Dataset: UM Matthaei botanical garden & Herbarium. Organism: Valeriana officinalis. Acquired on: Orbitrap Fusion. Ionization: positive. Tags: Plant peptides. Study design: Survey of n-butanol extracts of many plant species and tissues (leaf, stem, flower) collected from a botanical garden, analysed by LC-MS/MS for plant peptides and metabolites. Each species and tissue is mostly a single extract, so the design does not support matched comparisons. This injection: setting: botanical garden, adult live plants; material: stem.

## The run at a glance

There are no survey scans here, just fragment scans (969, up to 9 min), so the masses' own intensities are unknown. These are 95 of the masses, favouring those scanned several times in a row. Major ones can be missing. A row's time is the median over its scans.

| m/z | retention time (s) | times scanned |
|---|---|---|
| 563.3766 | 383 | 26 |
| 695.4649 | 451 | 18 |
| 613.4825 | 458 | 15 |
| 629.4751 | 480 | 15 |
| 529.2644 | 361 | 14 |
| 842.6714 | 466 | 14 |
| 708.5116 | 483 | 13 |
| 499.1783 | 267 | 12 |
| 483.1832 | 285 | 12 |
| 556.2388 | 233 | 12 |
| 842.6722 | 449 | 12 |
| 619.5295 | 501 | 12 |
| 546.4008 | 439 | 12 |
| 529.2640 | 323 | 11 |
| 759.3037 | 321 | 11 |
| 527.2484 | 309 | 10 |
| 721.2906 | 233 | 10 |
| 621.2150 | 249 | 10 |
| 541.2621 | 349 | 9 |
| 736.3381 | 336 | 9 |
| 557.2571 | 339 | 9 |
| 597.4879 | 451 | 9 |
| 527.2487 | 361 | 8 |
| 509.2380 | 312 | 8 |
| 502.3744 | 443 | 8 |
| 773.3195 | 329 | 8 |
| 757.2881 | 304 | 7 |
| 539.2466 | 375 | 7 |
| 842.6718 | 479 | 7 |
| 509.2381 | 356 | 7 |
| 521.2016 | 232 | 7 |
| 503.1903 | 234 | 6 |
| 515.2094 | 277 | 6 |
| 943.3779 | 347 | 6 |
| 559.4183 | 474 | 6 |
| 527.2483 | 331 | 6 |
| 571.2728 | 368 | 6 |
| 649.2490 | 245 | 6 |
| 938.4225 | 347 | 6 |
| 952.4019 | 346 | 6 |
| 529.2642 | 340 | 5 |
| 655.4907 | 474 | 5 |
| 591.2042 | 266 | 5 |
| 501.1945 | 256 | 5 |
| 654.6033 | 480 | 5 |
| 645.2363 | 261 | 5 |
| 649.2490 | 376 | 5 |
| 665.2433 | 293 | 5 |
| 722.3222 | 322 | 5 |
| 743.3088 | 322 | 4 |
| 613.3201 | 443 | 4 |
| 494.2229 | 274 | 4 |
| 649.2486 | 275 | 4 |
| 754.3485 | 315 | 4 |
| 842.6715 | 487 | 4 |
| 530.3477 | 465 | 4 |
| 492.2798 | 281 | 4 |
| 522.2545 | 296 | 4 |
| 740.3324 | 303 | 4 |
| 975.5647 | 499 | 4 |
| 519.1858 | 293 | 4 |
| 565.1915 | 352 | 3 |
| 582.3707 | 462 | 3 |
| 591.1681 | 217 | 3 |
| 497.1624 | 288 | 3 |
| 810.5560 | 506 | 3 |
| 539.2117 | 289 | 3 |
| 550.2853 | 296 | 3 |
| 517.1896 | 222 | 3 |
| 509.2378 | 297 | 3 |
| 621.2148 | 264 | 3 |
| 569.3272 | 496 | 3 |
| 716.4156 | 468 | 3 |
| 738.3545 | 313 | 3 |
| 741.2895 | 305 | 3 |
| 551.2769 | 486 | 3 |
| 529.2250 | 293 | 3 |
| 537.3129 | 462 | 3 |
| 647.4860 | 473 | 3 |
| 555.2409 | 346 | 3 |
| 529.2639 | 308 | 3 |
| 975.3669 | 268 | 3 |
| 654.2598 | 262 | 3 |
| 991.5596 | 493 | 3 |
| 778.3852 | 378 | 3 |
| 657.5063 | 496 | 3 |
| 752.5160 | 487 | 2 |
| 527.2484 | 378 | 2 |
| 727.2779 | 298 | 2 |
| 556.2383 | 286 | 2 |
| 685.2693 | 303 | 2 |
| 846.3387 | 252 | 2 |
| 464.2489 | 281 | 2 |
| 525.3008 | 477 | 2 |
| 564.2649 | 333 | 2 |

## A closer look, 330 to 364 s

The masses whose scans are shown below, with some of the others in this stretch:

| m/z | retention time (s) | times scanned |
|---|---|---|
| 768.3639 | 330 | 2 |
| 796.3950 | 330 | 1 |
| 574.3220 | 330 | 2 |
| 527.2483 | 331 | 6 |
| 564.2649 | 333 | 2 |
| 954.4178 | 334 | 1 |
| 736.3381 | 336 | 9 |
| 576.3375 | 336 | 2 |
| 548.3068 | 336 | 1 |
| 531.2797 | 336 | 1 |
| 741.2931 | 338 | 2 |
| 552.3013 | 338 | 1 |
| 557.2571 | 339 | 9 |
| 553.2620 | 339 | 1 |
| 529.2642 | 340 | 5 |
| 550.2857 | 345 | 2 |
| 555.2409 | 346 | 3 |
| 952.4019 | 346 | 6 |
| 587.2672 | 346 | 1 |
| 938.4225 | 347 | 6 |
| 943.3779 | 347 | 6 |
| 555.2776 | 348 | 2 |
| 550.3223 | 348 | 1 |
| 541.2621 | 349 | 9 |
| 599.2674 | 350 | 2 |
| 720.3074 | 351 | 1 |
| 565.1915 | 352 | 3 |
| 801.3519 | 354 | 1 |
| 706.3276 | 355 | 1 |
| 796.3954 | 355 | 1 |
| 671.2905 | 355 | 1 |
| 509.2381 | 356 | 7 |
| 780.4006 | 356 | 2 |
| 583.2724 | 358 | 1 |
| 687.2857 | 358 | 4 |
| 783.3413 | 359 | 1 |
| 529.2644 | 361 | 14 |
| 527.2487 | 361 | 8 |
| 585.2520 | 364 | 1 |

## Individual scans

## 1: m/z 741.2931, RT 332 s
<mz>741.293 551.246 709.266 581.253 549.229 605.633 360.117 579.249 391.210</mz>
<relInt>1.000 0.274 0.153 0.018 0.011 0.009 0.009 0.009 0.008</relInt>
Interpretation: Precursor loses CH4O to 709.266. Ranked ion formulas (unconfirmed): C30H49N2O19+, score 0.16. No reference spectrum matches.

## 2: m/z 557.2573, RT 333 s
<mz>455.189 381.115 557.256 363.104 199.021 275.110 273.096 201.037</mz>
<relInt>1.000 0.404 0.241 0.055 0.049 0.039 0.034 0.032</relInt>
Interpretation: Likely formula C25H42O12 ([M+Na]+, ion C25H42NaO12+). Likely class: Prenol lipids.
Peak assignments: 199.021: C6H8NaO6+ | 381.115: C16H22NaO9+ | 455.189: C20H32NaO10+ | 557.256: C25H42NaO12+ (precursor)

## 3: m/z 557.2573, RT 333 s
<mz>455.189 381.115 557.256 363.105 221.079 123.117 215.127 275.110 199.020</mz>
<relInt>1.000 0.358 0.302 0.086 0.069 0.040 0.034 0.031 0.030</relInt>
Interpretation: Likely formula C25H42O12 ([M+Na]+, ion C25H42NaO12+). Likely class: Prenol lipids.
Peak assignments: 221.079: C10H14NaO4+ | 381.115: C16H22NaO9+ | 455.189: C20H32NaO10+ | 557.256: C25H42NaO12+ (precursor)

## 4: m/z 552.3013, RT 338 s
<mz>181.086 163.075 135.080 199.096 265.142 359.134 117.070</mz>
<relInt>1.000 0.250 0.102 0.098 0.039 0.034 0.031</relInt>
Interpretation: Elutes with scan 2, and the two masses fit one molecule, C25H42O12, as [M+Na]+ there and [M+NH4]+ here. The ion is then C25H46NO12+.
Peak assignments: 135.080: C9H11O+ | 163.075: C10H11O2+ | 181.086: C10H13O3+ | 199.096: C10H15O4+
Chance of each structure for C25H42O12 [M+NH4]+: 3-hydroxy-beta-ionol 3-[glucosyl-(1->6)-glucoside], CC1=C(C=CC(C)O)C(C)(C)CC(OC2OC(COC3OC(CO)C(O)C(O)C3O)C(O)C(O)C2O)C1 0.11 | something else 0.89

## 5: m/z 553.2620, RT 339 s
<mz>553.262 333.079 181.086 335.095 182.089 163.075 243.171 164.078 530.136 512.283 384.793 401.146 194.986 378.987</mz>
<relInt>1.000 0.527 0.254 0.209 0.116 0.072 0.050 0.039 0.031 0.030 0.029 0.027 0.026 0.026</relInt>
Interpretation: Likely formula C26H42O11 ([M+Na]+, ion C26H42NaO11+).
Peak assignments: 163.075: C10H11O2+ | 181.086: C10H13O3+ | 243.171: C15H24NaO+ | 333.079: C11H18NaO10+ | 335.095: C11H20NaO10+ | 401.146: C18H25O10+ | 553.262: C26H42NaO11+ (precursor)

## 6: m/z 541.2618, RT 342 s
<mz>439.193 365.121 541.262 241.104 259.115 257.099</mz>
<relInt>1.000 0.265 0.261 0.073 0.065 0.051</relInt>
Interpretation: Likely formula C25H42O11 ([M+Na]+, ion C25H42NaO11+). Likely class: Prenol lipids.
Peak assignments: 241.104: C10H18NaO5+ | 257.099: C10H18NaO6+ | 259.115: C10H20NaO6+ | 365.121: C16H22NaO8+ | 439.193: C20H32NaO9+ | 541.262: C25H42NaO11+ (precursor)

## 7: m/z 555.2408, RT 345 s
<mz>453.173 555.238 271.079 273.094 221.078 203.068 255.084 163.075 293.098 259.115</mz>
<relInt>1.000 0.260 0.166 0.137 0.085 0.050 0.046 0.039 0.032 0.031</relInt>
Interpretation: Likely formula C25H40O12 ([M+Na]+, ion C25H40NaO12+).
Peak assignments: 203.068: C10H12NaO3+ | 221.078: C10H14NaO4+ | 255.084: C10H16NaO6+ | 271.079: C10H16NaO7+ | 273.094: C10H18NaO7+ | 453.173: C20H30NaO10+ | 555.238: C25H40NaO12+ (precursor)

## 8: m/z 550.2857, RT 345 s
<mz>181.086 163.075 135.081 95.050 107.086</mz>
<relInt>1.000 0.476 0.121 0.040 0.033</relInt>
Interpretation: Appears at about the same time as scan 7, and the two masses fit one molecule, C25H40O12, as [M+Na]+ there and [M+NH4]+ here. So this ion is probably C25H44NO12+.
Peak assignments: 95.050: C6H7O+ | 135.081: C9H11O+ | 163.075: C10H11O2+ | 181.086: C10H13O3+

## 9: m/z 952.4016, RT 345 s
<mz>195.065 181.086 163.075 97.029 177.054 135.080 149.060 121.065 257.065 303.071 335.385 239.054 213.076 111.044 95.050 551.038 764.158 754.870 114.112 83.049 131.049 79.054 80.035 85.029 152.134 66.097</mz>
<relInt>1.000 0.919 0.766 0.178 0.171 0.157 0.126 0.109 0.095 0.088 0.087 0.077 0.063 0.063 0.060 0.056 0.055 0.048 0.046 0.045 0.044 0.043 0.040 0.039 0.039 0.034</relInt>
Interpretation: Low-mass fragments fit 111.044 C6H7O2+, 97.029 C5H5O2+, 95.050 C6H7O+. No formula scored well. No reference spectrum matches.

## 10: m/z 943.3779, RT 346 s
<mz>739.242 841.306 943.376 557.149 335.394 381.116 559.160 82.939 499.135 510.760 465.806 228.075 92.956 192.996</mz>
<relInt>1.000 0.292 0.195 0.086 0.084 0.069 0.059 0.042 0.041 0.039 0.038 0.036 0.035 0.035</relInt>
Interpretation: Likely formula C42H64O22 ([M+Na]+, ion C42H64NaO22+).
Peak assignments: 381.116: C16H22NaO9+ | 739.242: C32H44NaO18+ | 943.376: C42H64NaO22+ (precursor)

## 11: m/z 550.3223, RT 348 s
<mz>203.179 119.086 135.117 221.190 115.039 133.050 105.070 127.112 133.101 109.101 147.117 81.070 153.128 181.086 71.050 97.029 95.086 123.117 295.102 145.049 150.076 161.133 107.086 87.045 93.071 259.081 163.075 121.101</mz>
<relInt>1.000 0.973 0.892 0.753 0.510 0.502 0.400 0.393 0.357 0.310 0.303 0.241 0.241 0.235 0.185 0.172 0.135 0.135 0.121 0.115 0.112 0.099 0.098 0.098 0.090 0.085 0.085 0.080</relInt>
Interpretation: Likely formula C26H44O11 ([M+NH4]+, ion C26H48NO11+).
Peak assignments: 71.050: C4H7O+ | 81.070: C6H9+ | 87.045: C4H7O2+ | 93.071: C7H9+ | 95.086: C7H11+ | 97.029: C5H5O2+ | 105.070: C8H9+ | 107.086: C8H11+ | 109.101: C8H13+ | 115.039: C5H7O3+ | 119.086: C9H11+ | 121.101: C9H13+ | 123.117: C9H15+ | 127.112: C8H15O+ | 133.050: C5H9O4+ | 133.101: C10H13+ | 135.117: C10H15+ | 145.049: C6H9O4+ | 147.117: C11H15+ | 150.076: C5H12NO4+ | 153.128: C10H17O+ | 161.133: C12H17+ | 163.075: C10H11O2+ | 181.086: C10H13O3+ | 203.179: C15H23+ | 221.190: C15H25O+ | 259.081: C11H15O7+ | 295.102: C11H19O9+

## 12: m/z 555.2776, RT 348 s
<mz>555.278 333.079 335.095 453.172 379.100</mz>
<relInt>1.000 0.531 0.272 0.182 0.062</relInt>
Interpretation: Appears at about the same time as scan 11, and together they fit one molecule, C26H44O11, as [M+NH4]+ there and [M+Na]+ here. That would make the ion C26H44NaO11+.
Peak assignments: 333.079: C11H18NaO10+ | 335.095: C11H20NaO10+ | 453.172: C20H30NaO10+ | 555.278: C26H44NaO11+ (precursor)

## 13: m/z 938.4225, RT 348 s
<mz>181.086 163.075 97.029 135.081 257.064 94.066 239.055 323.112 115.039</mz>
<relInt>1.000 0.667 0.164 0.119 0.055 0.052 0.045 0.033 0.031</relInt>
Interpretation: Comes out with scan 10, and the two masses fit one molecule, C42H64O22, as [M+Na]+ there and [M+NH4]+ here. The ion is then C42H68NO22+.
Peak assignments: 97.029: C5H5O2+ | 135.081: C9H11O+ | 163.075: C10H11O2+ | 181.086: C10H13O3+ | 239.055: C11H11O6+ | 257.064: C11H13O7+

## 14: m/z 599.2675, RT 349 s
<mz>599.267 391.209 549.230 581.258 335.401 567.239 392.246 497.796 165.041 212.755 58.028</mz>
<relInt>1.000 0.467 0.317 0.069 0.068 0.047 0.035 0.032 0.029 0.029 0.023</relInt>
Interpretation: Best ion formula, uncertain: C27H44NaO13+.
Peak assignments: 391.209: C20H32NaO6+ | 581.258: C27H42NaO12+ (H2O lost) | 599.267: C27H44NaO13+ (precursor)

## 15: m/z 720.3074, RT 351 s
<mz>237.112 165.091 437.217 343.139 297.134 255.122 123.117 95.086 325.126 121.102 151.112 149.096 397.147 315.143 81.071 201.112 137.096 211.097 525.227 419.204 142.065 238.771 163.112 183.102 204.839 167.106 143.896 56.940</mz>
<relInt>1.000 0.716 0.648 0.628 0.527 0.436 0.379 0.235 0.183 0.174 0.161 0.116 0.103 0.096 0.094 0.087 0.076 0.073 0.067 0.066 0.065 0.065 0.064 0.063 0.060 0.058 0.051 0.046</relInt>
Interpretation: Best ion formula, uncertain: C32H50NO17+.
Peak assignments: 81.071: C6H9+ | 95.086: C7H11+ | 121.102: C9H13+ | 123.117: C9H15+ | 137.096: C9H13O+ | 149.096: C10H13O+ | 151.112: C10H15O+ | 163.112: C11H15O+ | 165.091: C10H13O2+ | 167.106: C10H15O2+ | 183.102: C10H15O3+ | 201.112: C10H17O4+ | 211.097: C11H15O4+ | 237.112: C13H17O4+ | 255.122: C13H19O5+ | 297.134: C15H21O6+ | 315.143: C15H23O7+ | 343.139: C16H23O8+ | 437.217: C23H33O8+

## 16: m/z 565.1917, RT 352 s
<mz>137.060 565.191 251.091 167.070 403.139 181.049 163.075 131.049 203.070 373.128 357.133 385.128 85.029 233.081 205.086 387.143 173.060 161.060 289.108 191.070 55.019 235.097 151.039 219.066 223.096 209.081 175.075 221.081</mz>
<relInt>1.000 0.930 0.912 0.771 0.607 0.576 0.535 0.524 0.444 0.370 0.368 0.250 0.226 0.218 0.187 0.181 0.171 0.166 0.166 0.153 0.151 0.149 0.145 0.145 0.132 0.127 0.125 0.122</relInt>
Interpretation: The ion is C27H33O13+. Likely class: Lignan glycosides.
Peak assignments: 55.019: C3H3O+ | 85.029: C4H5O2+ | 131.049: C9H7O+ | 137.060: C8H9O2+ | 151.039: C8H7O3+ | 161.060: C10H9O2+ | 163.075: C10H11O2+ | 167.070: C9H11O3+ | 173.060: C11H9O2+ | 175.075: C11H11O2+ | 181.049: C9H9O4+ | 191.070: C11H11O3+ | 203.070: C12H11O3+ | 205.086: C12H13O3+ | 209.081: C11H13O4+ | 219.066: C12H11O4+ | 221.081: C12H13O4+ | 223.096: C12H15O4+ | 233.081: C13H13O4+ | 235.097: C13H15O4+ | 251.091: C13H15O5+ | 289.108: C16H17O5+ | 357.133: C20H21O6+ | 373.128: C20H21O7+ | 385.128: C21H21O7+ | 387.143: C21H23O7+ | 403.139: C21H23O8+ | 565.191: C27H33O13+ (precursor)

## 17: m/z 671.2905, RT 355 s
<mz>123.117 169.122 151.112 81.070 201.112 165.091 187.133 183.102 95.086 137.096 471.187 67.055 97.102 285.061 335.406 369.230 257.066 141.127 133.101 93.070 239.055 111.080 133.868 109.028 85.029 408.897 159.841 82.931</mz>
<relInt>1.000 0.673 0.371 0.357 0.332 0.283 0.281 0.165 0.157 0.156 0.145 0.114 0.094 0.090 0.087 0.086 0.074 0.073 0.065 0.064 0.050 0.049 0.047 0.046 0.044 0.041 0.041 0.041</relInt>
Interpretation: Ranked ion formulas (unconfirmed): C32H47O15+, score 0.83. If right, neutral C32H46O15, [M+H]+. Assuming C32H47O15+: fragments: 471.187 C22H31O11+, 285.061 C12H13O8+, 257.066 C11H13O7+, 239.055 C11H11O6+, 201.112 C10H17O4+, 187.133 C10H19O3+, 183.102 C10H15O3+, 169.122 C10H17O2+, 165.091 C10H13O2+, 151.112 C10H15O+, 141.127 C9H17O+, 137.096 C9H13O+, 133.101 C10H13+, 123.117 C9H15+, 111.080 C7H11O+, 109.028 C6H5O2+, 97.102 C7H13+, 95.086 C7H11+, 93.070 C7H9+, 85.029 C4H5O2+, 81.070 C6H9+, 67.055 C5H7+. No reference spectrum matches.

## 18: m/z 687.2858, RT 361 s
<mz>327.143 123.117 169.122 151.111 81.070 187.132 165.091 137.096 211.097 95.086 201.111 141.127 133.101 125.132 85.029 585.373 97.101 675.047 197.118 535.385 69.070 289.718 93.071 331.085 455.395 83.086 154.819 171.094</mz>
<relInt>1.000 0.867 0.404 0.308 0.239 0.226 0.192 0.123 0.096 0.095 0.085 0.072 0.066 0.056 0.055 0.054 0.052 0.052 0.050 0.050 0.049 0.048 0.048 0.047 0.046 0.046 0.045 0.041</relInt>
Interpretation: Best ion formula, uncertain: C32H47O16+. Another ion of the same compound would help confirm this.
Peak assignments: 69.070: C5H9+ | 81.070: C6H9+ | 83.086: C6H11+ | 85.029: C4H5O2+ | 93.071: C7H9+ | 95.086: C7H11+ | 97.101: C7H13+ | 123.117: C9H15+ | 125.132: C9H17+ | 133.101: C10H13+ | 137.096: C9H13O+ | 141.127: C9H17O+ | 151.111: C10H15O+ | 165.091: C10H13O2+ | 169.122: C10H17O2+ | 187.132: C10H19O3+ | 197.118: C11H17O3+ | 201.111: C10H17O4+ | 211.097: C11H15O4+ | 327.143: C16H23O7+

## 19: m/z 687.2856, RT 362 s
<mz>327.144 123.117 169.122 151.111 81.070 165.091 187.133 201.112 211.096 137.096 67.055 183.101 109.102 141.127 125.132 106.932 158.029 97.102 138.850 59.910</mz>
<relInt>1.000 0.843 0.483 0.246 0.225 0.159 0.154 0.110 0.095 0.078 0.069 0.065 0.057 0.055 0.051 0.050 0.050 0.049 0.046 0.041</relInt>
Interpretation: Best ion formula, uncertain: C32H47O16+. Another ion of the same compound would help confirm this.
Peak assignments: 67.055: C5H7+ | 81.070: C6H9+ | 97.102: C7H13+ | 109.102: C8H13+ | 123.117: C9H15+ | 125.132: C9H17+ | 137.096: C9H13O+ | 141.127: C9H17O+ | 151.111: C10H15O+ | 165.091: C10H13O2+ | 169.122: C10H17O2+ | 183.101: C10H15O3+ | 187.133: C10H19O3+ | 201.112: C10H17O4+ | 211.096: C11H15O4+ | 327.144: C16H23O7+

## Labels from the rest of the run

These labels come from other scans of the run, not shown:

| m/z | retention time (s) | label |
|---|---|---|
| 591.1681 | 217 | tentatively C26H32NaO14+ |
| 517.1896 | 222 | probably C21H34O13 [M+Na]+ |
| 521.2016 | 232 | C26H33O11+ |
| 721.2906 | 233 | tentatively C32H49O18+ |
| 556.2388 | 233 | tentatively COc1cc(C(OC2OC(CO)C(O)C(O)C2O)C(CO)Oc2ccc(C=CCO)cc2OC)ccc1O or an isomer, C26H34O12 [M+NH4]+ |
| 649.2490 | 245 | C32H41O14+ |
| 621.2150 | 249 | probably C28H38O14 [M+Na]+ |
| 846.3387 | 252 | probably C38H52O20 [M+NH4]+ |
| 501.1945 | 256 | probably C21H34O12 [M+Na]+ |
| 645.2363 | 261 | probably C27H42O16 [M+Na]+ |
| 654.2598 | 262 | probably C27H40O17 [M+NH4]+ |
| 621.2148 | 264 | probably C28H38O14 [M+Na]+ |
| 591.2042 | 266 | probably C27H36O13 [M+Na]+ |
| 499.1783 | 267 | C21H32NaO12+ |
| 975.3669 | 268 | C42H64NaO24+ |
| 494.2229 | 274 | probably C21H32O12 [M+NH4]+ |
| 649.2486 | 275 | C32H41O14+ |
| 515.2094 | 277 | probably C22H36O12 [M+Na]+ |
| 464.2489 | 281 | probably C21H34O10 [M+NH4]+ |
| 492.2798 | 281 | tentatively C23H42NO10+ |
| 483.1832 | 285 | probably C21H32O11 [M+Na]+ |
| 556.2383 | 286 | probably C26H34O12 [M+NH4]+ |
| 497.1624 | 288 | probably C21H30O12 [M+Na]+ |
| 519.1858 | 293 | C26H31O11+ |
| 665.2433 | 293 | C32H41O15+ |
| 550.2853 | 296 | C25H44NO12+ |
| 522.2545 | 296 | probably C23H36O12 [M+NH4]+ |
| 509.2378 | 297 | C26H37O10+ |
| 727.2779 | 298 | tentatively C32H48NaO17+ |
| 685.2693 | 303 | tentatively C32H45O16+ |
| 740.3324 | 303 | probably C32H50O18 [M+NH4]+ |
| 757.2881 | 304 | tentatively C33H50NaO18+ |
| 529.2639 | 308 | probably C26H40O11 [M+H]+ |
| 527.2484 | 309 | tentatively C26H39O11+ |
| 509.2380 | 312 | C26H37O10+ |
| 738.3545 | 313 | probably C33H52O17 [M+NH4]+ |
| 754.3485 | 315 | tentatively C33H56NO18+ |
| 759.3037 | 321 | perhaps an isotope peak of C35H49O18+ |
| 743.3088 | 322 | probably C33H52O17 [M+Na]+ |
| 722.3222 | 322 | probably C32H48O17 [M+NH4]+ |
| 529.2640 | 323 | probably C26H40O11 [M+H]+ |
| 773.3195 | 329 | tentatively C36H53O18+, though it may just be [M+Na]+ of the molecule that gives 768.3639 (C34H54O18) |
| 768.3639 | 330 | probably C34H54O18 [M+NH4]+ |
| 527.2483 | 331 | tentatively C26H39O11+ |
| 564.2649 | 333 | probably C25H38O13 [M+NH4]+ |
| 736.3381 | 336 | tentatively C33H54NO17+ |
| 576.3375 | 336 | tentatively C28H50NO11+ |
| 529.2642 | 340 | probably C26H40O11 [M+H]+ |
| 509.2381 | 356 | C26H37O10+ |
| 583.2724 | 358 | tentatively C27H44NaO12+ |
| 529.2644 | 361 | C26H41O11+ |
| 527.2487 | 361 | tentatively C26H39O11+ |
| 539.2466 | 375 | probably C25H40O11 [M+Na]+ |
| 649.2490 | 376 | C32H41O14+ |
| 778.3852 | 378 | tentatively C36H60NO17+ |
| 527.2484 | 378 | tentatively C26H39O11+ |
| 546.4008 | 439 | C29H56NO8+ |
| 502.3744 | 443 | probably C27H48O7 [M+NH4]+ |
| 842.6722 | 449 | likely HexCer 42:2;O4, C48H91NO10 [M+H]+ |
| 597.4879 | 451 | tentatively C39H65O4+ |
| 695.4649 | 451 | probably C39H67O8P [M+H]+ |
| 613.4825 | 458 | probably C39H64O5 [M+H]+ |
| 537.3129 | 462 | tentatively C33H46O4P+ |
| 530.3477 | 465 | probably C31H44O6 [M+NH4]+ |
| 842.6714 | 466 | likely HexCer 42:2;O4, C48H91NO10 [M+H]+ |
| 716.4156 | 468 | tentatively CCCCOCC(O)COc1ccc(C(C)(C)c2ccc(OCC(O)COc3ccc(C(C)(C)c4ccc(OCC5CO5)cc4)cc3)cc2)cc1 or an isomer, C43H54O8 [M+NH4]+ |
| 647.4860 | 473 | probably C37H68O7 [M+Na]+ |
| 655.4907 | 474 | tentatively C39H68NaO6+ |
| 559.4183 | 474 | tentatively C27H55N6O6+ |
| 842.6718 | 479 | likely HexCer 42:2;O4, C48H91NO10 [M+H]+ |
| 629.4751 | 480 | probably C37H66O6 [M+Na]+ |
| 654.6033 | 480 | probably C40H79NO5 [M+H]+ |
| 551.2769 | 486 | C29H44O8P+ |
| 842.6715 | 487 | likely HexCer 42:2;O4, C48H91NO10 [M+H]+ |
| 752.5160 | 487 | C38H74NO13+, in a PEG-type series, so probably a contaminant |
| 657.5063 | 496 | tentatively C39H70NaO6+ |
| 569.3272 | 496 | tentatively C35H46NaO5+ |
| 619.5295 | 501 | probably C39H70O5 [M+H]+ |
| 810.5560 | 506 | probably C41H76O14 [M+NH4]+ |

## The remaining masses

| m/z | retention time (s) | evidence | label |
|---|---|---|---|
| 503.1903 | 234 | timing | probably [M+H-2H2O]+ of the molecule that gives 556.2388 (C26H34O12) |
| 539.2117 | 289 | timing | probably [M+H]+ of the molecule that gives 556.2383 (C26H34O12) |
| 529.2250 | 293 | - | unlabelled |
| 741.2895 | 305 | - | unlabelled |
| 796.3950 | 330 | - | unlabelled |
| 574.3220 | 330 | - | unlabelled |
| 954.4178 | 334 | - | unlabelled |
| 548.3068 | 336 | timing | probably [M+NH4]+ of the molecule that gives 553.2620 (C26H42O11) |
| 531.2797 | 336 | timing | probably [M+H]+ of the molecule that gives 553.2620 (C26H42O11) |
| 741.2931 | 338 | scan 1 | unlabelled |
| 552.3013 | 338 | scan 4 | probably C25H42O12 [M+NH4]+ |
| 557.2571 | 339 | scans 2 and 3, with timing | probably [M+Na]+ of the molecule that gives 552.3013 (C25H42O12) |
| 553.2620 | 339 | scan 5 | probably C26H42O11 [M+Na]+ |
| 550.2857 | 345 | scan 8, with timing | probably [M+NH4]+ of the molecule that gives 555.2409 (C25H40O12) |
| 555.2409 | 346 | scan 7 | probably C25H40O12 [M+Na]+ |
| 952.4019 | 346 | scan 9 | unlabelled |
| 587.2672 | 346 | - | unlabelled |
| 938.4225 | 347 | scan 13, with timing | probably [M+NH4]+ of the molecule that gives 943.3779 (C42H64O22) |
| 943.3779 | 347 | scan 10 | probably C42H64O22 [M+Na]+ |
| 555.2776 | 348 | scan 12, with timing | probably [M+Na]+ of the molecule that gives 550.3223 (C26H44O11) |
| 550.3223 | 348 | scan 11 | probably C26H44O11 [M+NH4]+ |
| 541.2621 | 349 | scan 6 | probably C25H42O11 [M+Na]+ |
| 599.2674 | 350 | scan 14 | tentatively C27H44NaO13+ |
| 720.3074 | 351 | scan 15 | tentatively C32H50NO17+ |
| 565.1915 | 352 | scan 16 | C27H33O13+ |
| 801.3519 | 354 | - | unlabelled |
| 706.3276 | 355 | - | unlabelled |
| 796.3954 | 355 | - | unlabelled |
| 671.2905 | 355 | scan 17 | unlabelled |
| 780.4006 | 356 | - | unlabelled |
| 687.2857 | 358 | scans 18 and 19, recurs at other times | tentatively C32H47O16+ (perhaps background, or a peak's tail) |
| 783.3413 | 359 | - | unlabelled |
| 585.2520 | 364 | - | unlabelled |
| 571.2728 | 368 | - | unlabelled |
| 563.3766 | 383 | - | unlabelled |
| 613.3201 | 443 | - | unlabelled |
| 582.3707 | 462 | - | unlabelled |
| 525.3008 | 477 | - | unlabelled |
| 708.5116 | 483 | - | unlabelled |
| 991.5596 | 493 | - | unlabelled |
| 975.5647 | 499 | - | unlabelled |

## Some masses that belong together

- At 233 s, 2 masses probably come from one molecule, tentatively COc1cc(C(OC2OC(CO)C(O)C(O)C2O)C(CO)Oc2ccc(C=CCO)cc2OC)ccc1O or an isomer (C26H34O12): 556.2388 [M+NH4]+ and 503.1903 [M+H-2H2O]+.
- At 286 s, 2 masses probably come from one molecule, C26H34O12: 556.2383 [M+NH4]+ and 539.2117 [M+H]+.
- At 338 s, 2 masses probably come from one molecule, C25H42O12: 552.3013 [M+NH4]+ and 557.2571 [M+Na]+.
- At 339 s, 3 masses probably come from one molecule, C26H42O11: 553.2620 [M+Na]+, 531.2797 [M+H]+ and 548.3068 [M+NH4]+.
- At 346 s, 2 masses probably come from one molecule, C25H40O12: 555.2409 [M+Na]+ and 550.2857 [M+NH4]+.
- At 347 s, 2 masses probably come from one molecule, C42H64O22: 943.3779 [M+Na]+ and 938.4225 [M+NH4]+.
- At 348 s, 2 masses probably come from one molecule, C26H44O11: 550.3223 [M+NH4]+ and 555.2776 [M+Na]+.